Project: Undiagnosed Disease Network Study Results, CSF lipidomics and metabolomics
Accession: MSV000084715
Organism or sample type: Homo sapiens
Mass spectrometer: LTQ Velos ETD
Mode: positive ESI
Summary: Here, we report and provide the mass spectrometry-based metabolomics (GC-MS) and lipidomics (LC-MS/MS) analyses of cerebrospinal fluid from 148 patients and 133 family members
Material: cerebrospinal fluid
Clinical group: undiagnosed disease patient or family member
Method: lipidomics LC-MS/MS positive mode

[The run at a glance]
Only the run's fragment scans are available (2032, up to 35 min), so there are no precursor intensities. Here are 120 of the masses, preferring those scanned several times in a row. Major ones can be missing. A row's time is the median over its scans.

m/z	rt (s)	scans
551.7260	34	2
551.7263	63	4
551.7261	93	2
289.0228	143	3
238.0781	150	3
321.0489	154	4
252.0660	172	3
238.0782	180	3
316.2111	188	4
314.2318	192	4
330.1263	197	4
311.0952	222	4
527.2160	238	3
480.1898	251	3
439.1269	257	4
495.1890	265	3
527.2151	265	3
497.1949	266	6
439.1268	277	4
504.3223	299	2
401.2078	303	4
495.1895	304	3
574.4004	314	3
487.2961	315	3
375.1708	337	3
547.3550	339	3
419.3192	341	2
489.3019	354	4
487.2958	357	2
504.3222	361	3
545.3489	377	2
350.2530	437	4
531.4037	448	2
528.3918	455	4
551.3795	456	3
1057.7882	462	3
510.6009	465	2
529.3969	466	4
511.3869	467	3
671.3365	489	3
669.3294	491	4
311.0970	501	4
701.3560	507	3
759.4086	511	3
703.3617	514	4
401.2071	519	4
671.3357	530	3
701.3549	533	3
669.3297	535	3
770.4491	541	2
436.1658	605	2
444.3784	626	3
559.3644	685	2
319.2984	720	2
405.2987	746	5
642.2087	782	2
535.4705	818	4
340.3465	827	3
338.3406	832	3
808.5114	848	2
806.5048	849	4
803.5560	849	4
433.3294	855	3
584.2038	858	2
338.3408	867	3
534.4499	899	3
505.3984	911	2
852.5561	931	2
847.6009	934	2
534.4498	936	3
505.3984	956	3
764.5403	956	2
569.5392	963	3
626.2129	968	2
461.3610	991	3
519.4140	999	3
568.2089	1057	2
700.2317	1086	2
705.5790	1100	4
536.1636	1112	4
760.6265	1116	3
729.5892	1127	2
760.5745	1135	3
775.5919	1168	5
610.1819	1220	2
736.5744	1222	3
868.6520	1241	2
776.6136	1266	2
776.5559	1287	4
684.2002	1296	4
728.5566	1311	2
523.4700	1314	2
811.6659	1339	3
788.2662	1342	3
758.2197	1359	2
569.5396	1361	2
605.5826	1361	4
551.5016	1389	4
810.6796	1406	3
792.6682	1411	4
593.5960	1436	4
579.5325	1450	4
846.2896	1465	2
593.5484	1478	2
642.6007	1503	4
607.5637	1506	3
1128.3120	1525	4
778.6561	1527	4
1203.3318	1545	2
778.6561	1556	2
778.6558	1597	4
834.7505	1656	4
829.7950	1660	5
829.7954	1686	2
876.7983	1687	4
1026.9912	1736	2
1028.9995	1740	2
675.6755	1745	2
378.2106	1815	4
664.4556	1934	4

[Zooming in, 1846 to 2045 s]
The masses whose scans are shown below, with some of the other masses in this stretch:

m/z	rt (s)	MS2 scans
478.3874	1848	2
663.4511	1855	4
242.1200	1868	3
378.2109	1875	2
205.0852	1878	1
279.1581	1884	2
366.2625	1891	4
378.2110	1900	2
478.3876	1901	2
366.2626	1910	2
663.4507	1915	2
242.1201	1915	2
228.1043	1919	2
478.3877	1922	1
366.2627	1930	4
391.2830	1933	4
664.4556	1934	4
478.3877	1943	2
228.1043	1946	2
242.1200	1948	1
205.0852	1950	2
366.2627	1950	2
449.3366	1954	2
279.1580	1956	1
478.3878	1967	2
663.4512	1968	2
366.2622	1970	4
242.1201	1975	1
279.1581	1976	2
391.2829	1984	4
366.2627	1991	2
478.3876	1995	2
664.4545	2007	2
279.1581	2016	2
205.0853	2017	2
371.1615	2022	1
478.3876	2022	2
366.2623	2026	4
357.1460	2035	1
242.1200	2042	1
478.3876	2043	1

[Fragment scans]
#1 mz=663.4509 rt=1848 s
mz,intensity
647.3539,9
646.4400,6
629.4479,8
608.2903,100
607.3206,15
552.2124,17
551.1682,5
Composition C42H64O4P+; not identified further. This scan alone may not settle the call. Much of the strong signal is not assigned to this ion.

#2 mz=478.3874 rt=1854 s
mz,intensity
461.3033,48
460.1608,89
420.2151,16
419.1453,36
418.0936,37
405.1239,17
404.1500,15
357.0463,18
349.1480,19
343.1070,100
Tentative composition C29H52NO4+. This scan alone may not settle the call. Much of the strong signal is not assigned to this ion.

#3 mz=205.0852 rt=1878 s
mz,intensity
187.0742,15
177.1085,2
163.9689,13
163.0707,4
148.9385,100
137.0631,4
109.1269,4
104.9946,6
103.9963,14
Tentative composition C12H13O3+. This scan alone may not settle the call. Much of the strong signal is not assigned to this ion.

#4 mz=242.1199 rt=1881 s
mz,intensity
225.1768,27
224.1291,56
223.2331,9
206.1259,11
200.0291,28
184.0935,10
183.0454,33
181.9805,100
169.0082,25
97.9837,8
Tentative composition C12H20NO2S+. This scan alone may not settle the call. Much of the strong signal is not assigned to this ion.

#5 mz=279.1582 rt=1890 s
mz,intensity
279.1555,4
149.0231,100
Likely formula C16H22O4 ([M+H]+, ion C16H23O4+). (p = 0.89). Likely class: Benzene and substituted derivatives.
Peak assignments:
m/z 149.0231 C8H5O3+ loss of C8H18O
m/z 279.1555 C16H23O4+ (precursor)
Ranked candidates for C16H22O4 [M+H]+:
Dibutyl phthalate, CCCCOC(=O)c1ccccc1C(=O)OCCCC (0.30)
Diisobutyl phthalate, CC(C)COC(=O)c1ccccc1C(=O)OCC(C)C (0.07)
Octyl hydrogen phthalate, CCCCCCCCOC(=O)c1ccccc1C(=O)O (0.07)
none of these (0.56)

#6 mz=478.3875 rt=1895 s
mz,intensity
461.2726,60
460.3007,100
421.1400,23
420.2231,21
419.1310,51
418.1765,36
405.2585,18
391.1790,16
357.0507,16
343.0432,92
Tentative composition C29H52NO4+. Much of the strong signal is not assigned to this ion.

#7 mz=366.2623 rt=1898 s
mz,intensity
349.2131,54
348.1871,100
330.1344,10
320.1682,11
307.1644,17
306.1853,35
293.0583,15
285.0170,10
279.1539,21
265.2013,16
Tentative composition C21H36NO4+. Much of the strong signal is not assigned to this ion.

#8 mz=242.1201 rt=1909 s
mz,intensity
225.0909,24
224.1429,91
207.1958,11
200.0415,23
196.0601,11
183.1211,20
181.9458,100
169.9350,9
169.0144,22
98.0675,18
Tentative composition C12H20NO2S+. This scan alone may not settle the call. Much of the strong signal is not assigned to this ion.

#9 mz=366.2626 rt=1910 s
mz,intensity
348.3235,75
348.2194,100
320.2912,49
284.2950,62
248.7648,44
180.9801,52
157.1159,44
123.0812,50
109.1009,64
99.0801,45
Tentative composition C21H36NO4+. This scan alone may not settle the call.

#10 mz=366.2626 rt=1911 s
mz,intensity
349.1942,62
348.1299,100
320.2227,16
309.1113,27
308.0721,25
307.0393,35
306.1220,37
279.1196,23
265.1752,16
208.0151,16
Tentative composition C21H36NO4+. Much of the strong signal is not assigned to this ion.

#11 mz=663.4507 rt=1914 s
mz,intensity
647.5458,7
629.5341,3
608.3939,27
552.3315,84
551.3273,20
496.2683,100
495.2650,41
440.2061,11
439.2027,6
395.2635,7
Composition C42H64O4P+; not identified further.

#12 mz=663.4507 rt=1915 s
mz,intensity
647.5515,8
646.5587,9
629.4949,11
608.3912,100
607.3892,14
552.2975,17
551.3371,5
Composition C42H64O4P+; not identified further. This scan alone may not settle the call. Much of the strong signal is not assigned to this ion.

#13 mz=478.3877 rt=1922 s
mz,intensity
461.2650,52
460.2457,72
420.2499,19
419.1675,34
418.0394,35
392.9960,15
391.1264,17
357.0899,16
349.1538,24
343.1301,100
Tentative composition C29H52NO4+. Much of the strong signal is not assigned to this ion.

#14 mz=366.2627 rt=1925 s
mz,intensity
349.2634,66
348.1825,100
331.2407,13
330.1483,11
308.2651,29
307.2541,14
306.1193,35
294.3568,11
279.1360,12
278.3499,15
Tentative composition C21H36NO4+. Much of the strong signal is not assigned to this ion.

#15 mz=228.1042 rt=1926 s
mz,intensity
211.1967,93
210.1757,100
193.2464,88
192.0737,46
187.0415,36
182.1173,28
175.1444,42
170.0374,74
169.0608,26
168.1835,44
Unknown.

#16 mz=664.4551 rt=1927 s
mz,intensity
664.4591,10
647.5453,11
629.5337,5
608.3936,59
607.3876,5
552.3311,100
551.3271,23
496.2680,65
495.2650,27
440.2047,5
Mass differences fit C4H8 to 608.3936. Tentative formulas, best first: C41H62NO6+, score 0.41.

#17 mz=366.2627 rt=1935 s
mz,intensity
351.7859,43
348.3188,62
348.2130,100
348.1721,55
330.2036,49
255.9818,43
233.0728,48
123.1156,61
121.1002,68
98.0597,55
Tentative composition C21H36NO4+.

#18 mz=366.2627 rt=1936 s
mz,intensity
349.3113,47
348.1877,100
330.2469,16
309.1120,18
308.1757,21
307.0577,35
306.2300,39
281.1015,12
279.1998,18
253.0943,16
Tentative composition C21H36NO4+. This scan alone may not settle the call. Much of the strong signal is not assigned to this ion.

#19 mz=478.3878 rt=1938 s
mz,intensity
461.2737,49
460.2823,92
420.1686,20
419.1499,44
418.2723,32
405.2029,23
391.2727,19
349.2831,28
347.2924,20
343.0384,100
Tentative composition C29H52NO4+. Much of the strong signal is not assigned to this ion.

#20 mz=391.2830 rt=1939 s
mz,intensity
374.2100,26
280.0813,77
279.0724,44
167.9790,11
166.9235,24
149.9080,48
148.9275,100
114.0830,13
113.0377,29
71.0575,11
Tentative composition C24H39O4+. Much of the strong signal is not assigned to this ion.

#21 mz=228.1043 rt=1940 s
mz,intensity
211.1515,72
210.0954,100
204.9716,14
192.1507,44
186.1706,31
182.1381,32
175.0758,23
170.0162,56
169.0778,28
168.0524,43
Tentative composition C11H18NO2S+. Much of the strong signal is not assigned to this ion.

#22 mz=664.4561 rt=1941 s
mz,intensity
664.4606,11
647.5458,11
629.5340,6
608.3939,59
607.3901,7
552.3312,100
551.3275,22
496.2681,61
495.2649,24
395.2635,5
Mass differences fit C4H8 to 608.3939. Tentative formulas, best first: C41H62NO6+, score 0.20.

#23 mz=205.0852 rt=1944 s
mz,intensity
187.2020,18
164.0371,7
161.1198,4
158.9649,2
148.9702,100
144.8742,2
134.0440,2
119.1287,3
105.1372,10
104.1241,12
Tentative composition C12H13O3+. This scan alone may not settle the call. Much of the strong signal is not assigned to this ion.

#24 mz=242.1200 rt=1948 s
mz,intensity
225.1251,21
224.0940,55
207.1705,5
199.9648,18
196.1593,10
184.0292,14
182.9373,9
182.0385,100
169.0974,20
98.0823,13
Tentative composition C12H20NO2S+. Much of the strong signal is not assigned to this ion.

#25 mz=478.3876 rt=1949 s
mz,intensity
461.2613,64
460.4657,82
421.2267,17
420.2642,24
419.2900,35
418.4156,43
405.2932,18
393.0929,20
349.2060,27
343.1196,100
Tentative composition C29H52NO4+. Much of the strong signal is not assigned to this ion.

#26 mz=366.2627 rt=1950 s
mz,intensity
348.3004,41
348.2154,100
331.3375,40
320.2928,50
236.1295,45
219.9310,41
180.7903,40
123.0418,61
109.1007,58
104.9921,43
Tentative composition C21H36NO4+.

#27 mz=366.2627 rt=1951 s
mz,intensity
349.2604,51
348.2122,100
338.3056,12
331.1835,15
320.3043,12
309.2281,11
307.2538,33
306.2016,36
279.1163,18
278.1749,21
Tentative composition C21H36NO4+. Much of the strong signal is not assigned to this ion.

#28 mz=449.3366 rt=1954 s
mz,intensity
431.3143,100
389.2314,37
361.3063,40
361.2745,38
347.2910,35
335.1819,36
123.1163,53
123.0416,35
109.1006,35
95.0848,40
By mass alone: 123.1163 C9H15+, 109.1006 C8H13+, 95.0848 C7H11+.

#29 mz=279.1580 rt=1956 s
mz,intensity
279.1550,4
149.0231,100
Likely formula C16H22O4 ([M+H]+, ion C16H23O4+). (p = 0.87). Likely class: Benzene and substituted derivatives.
Peak assignments:
m/z 149.0231 C8H5O3+ loss of C8H18O

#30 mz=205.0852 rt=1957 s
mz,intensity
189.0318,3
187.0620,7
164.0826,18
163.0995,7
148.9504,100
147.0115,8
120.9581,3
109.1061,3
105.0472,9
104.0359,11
Tentative composition C12H13O3+. This scan alone may not settle the call. Much of the strong signal is not assigned to this ion.

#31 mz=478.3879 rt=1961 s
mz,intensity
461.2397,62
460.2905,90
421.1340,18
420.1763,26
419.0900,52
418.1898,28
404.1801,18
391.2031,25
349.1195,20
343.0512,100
Tentative composition C29H52NO4+. This scan alone may not settle the call. Much of the strong signal is not assigned to this ion.

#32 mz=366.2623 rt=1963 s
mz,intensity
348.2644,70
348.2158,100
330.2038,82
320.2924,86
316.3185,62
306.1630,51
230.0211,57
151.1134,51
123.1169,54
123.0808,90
Tentative composition C21H36NO4+. This scan alone may not settle the call.

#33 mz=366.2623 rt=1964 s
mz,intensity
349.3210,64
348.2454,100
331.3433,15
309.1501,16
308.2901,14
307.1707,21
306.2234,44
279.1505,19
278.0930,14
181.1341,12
Tentative composition C21H36NO4+. Much of the strong signal is not assigned to this ion.

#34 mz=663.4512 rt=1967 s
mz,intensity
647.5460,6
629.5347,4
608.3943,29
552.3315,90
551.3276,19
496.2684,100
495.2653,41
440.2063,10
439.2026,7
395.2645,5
Composition C42H64O4P+; not identified further.

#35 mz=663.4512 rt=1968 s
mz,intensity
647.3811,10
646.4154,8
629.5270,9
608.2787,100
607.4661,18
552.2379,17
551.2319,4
Composition C42H64O4P+; not identified further. This scan alone may not settle the call. Much of the strong signal is not assigned to this ion.

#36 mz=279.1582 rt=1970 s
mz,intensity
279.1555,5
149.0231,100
Likely formula C16H22O4 ([M+H]+, ion C16H23O4+). (p = 0.78). Likely class: Benzene and substituted derivatives.
Peak assignments:
m/z 149.0231 C8H5O3+ loss of C8H18O
m/z 279.1555 C16H23O4+ (precursor)
Ranked candidates for C16H22O4 [M+H]+:
Dibutyl phthalate, CCCCOC(=O)c1ccccc1C(=O)OCCCC (0.30)
Diisobutyl phthalate, CC(C)COC(=O)c1ccccc1C(=O)OCC(C)C (0.05)
Octyl hydrogen phthalate, CCCCCCCCOC(=O)c1ccccc1C(=O)O (0.05)
none of these (0.60)

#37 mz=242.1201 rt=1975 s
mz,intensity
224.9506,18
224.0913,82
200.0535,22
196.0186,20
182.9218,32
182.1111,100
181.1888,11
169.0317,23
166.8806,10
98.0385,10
Tentative composition C12H20NO2S+. Much of the strong signal is not assigned to this ion.

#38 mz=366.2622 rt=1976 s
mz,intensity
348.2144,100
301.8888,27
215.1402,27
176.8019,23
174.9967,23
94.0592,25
Tentative composition C21H36NO4+. This scan alone may not settle the call.

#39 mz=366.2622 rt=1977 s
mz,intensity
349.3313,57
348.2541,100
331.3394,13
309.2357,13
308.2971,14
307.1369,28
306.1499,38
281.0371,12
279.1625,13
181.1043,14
Tentative composition C21H36NO4+. Much of the strong signal is not assigned to this ion.

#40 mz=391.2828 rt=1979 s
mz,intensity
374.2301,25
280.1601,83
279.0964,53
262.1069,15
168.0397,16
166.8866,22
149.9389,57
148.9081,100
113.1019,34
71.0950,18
Tentative composition C24H39O4+. Much of the strong signal is not assigned to this ion.

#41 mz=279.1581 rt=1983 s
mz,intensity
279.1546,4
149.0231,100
Likely formula C16H22O4 ([M+H]+, ion C16H23O4+). (p = 0.82). Likely class: Benzene and substituted derivatives.
Peak assignments:
m/z 149.0231 C8H5O3+ loss of C8H18O

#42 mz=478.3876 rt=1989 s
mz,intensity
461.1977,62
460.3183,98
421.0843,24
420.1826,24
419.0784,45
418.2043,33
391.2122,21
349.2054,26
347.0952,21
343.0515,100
Tentative composition C29H52NO4+. Much of the strong signal is not assigned to this ion.

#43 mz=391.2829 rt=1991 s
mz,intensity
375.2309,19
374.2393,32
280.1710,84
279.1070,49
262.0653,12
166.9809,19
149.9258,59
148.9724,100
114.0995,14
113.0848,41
Tentative composition C24H39O4+. This scan alone may not settle the call. Much of the strong signal is not assigned to this ion.

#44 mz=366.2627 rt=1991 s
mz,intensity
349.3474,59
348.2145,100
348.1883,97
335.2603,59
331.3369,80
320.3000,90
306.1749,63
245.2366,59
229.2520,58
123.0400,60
Tentative composition C21H36NO4+. This scan alone may not settle the call.

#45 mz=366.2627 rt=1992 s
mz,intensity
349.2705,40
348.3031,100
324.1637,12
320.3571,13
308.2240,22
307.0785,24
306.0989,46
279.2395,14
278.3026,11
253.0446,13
Tentative composition C21H36NO4+. Much of the strong signal is not assigned to this ion.

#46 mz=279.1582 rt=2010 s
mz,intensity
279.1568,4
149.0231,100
Likely formula C16H22O4 ([M+H]+, ion C16H23O4+). (p = 0.90). Likely class: Benzene and substituted derivatives.
Peak assignments:
m/z 149.0231 C8H5O3+ loss of C8H18O
m/z 279.1568 C16H23O4+ (precursor)
Ranked candidates for C16H22O4 [M+H]+:
Dibutyl phthalate, CCCCOC(=O)c1ccccc1C(=O)OCCCC (0.30)
Diisobutyl phthalate, CC(C)COC(=O)c1ccccc1C(=O)OCC(C)C (0.07)
Octyl hydrogen phthalate, CCCCCCCCOC(=O)c1ccccc1C(=O)O (0.07)
none of these (0.56)

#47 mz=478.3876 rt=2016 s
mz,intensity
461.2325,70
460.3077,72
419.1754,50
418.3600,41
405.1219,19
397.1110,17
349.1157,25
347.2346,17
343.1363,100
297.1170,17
Tentative composition C29H52NO4+. Much of the strong signal is not assigned to this ion.

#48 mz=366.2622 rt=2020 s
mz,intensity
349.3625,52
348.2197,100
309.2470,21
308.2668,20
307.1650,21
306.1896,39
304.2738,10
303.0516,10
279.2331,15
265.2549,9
Tentative composition C21H36NO4+. Much of the strong signal is not assigned to this ion.

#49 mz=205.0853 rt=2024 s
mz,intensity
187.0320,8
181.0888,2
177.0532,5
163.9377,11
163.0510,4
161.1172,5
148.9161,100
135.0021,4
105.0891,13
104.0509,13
Tentative composition C12H13O3+. This scan alone may not settle the call. Much of the strong signal is not assigned to this ion.

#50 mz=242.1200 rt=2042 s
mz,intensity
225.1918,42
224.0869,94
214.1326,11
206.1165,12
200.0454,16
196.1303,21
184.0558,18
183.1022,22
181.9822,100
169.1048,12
No annotation.

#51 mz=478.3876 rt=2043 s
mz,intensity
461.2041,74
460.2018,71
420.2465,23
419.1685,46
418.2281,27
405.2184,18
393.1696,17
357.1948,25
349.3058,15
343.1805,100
Tentative composition C29H52NO4+. Much of the strong signal is not assigned to this ion.

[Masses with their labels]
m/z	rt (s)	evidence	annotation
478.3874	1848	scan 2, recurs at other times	tentatively C29H52NO4+ (the spectrum may be mixed) (perhaps background, or a peak's tail)
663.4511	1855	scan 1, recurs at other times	probably C42H64O4P+ (the spectrum may be mixed) (perhaps background, or a peak's tail)
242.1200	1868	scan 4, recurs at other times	tentatively C12H20NO2S+ (the spectrum may be mixed) (perhaps background, or a peak's tail)
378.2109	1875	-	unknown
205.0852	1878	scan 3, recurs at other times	tentatively C12H13O3+ (the spectrum may be mixed) (perhaps background, or a peak's tail)
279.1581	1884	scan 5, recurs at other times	probably C16H22O4 [M+H]+ (perhaps background, or a peak's tail)
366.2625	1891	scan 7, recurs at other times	tentatively C21H36NO4+ (the spectrum may be mixed) (perhaps background, or a peak's tail)
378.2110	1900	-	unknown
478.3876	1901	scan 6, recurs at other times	tentatively C29H52NO4+ (the spectrum may be mixed) (perhaps background, or a peak's tail)
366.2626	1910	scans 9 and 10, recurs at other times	tentatively C21H36NO4+ (perhaps background, or a peak's tail)
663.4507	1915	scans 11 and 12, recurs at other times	probably C42H64O4P+ (perhaps background, or a peak's tail)
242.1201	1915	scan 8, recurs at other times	tentatively C12H20NO2S+ (the spectrum may be mixed) (perhaps background, or a peak's tail)
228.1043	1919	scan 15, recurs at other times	unknown (perhaps background, or a peak's tail)
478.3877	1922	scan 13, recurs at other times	tentatively C29H52NO4+ (the spectrum may be mixed) (perhaps background, or a peak's tail)
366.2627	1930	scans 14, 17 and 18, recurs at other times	tentatively C21H36NO4+ (the spectrum may be mixed) (perhaps background, or a peak's tail)
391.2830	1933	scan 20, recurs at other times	tentatively C24H39O4+ (the spectrum may be mixed) (perhaps background, or a peak's tail)
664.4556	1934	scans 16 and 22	unknown
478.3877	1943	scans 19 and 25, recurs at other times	tentatively C29H52NO4+ (the spectrum may be mixed) (perhaps background, or a peak's tail)
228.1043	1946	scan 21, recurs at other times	tentatively C11H18NO2S+ (the spectrum may be mixed) (perhaps background, or a peak's tail)
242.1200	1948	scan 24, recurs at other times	tentatively C12H20NO2S+ (the spectrum may be mixed) (perhaps background, or a peak's tail)
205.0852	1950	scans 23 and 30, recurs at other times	tentatively C12H13O3+ (the spectrum may be mixed) (perhaps background, or a peak's tail)
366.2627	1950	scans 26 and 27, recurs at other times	tentatively C21H36NO4+ (perhaps background, or a peak's tail)
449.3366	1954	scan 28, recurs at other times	unknown (perhaps background, or a peak's tail)
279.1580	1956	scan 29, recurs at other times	probably C16H22O4 [M+H]+ (perhaps background, or a peak's tail)
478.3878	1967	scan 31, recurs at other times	tentatively C29H52NO4+ (the spectrum may be mixed) (perhaps background, or a peak's tail)
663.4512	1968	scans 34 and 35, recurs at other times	probably C42H64O4P+ (perhaps background, or a peak's tail)
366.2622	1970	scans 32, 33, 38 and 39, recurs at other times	tentatively C21H36NO4+ (perhaps background, or a peak's tail)
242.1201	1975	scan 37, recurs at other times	tentatively C12H20NO2S+ (the spectrum may be mixed) (perhaps background, or a peak's tail)
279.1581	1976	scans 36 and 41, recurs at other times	probably C16H22O4 [M+H]+ (perhaps background, or a peak's tail)
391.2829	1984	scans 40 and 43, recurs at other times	tentatively C24H39O4+ (the spectrum may be mixed) (perhaps background, or a peak's tail)
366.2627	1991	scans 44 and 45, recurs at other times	tentatively C21H36NO4+ (perhaps background, or a peak's tail)
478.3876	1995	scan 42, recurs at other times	tentatively C29H52NO4+ (the spectrum may be mixed) (perhaps background, or a peak's tail)
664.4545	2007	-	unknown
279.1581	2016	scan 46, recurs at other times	probably C16H22O4 [M+H]+ (perhaps background, or a peak's tail)
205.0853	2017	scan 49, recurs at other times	tentatively C12H13O3+ (the spectrum may be mixed) (perhaps background, or a peak's tail)
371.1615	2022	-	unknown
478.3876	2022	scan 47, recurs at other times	tentatively C29H52NO4+ (the spectrum may be mixed) (perhaps background, or a peak's tail)
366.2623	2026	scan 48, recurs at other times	tentatively C21H36NO4+ (the spectrum may be mixed) (perhaps background, or a peak's tail)
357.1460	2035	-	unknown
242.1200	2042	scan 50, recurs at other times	unknown (perhaps background, or a peak's tail)
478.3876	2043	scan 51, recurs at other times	tentatively C29H52NO4+ (the spectrum may be mixed) (perhaps background, or a peak's tail)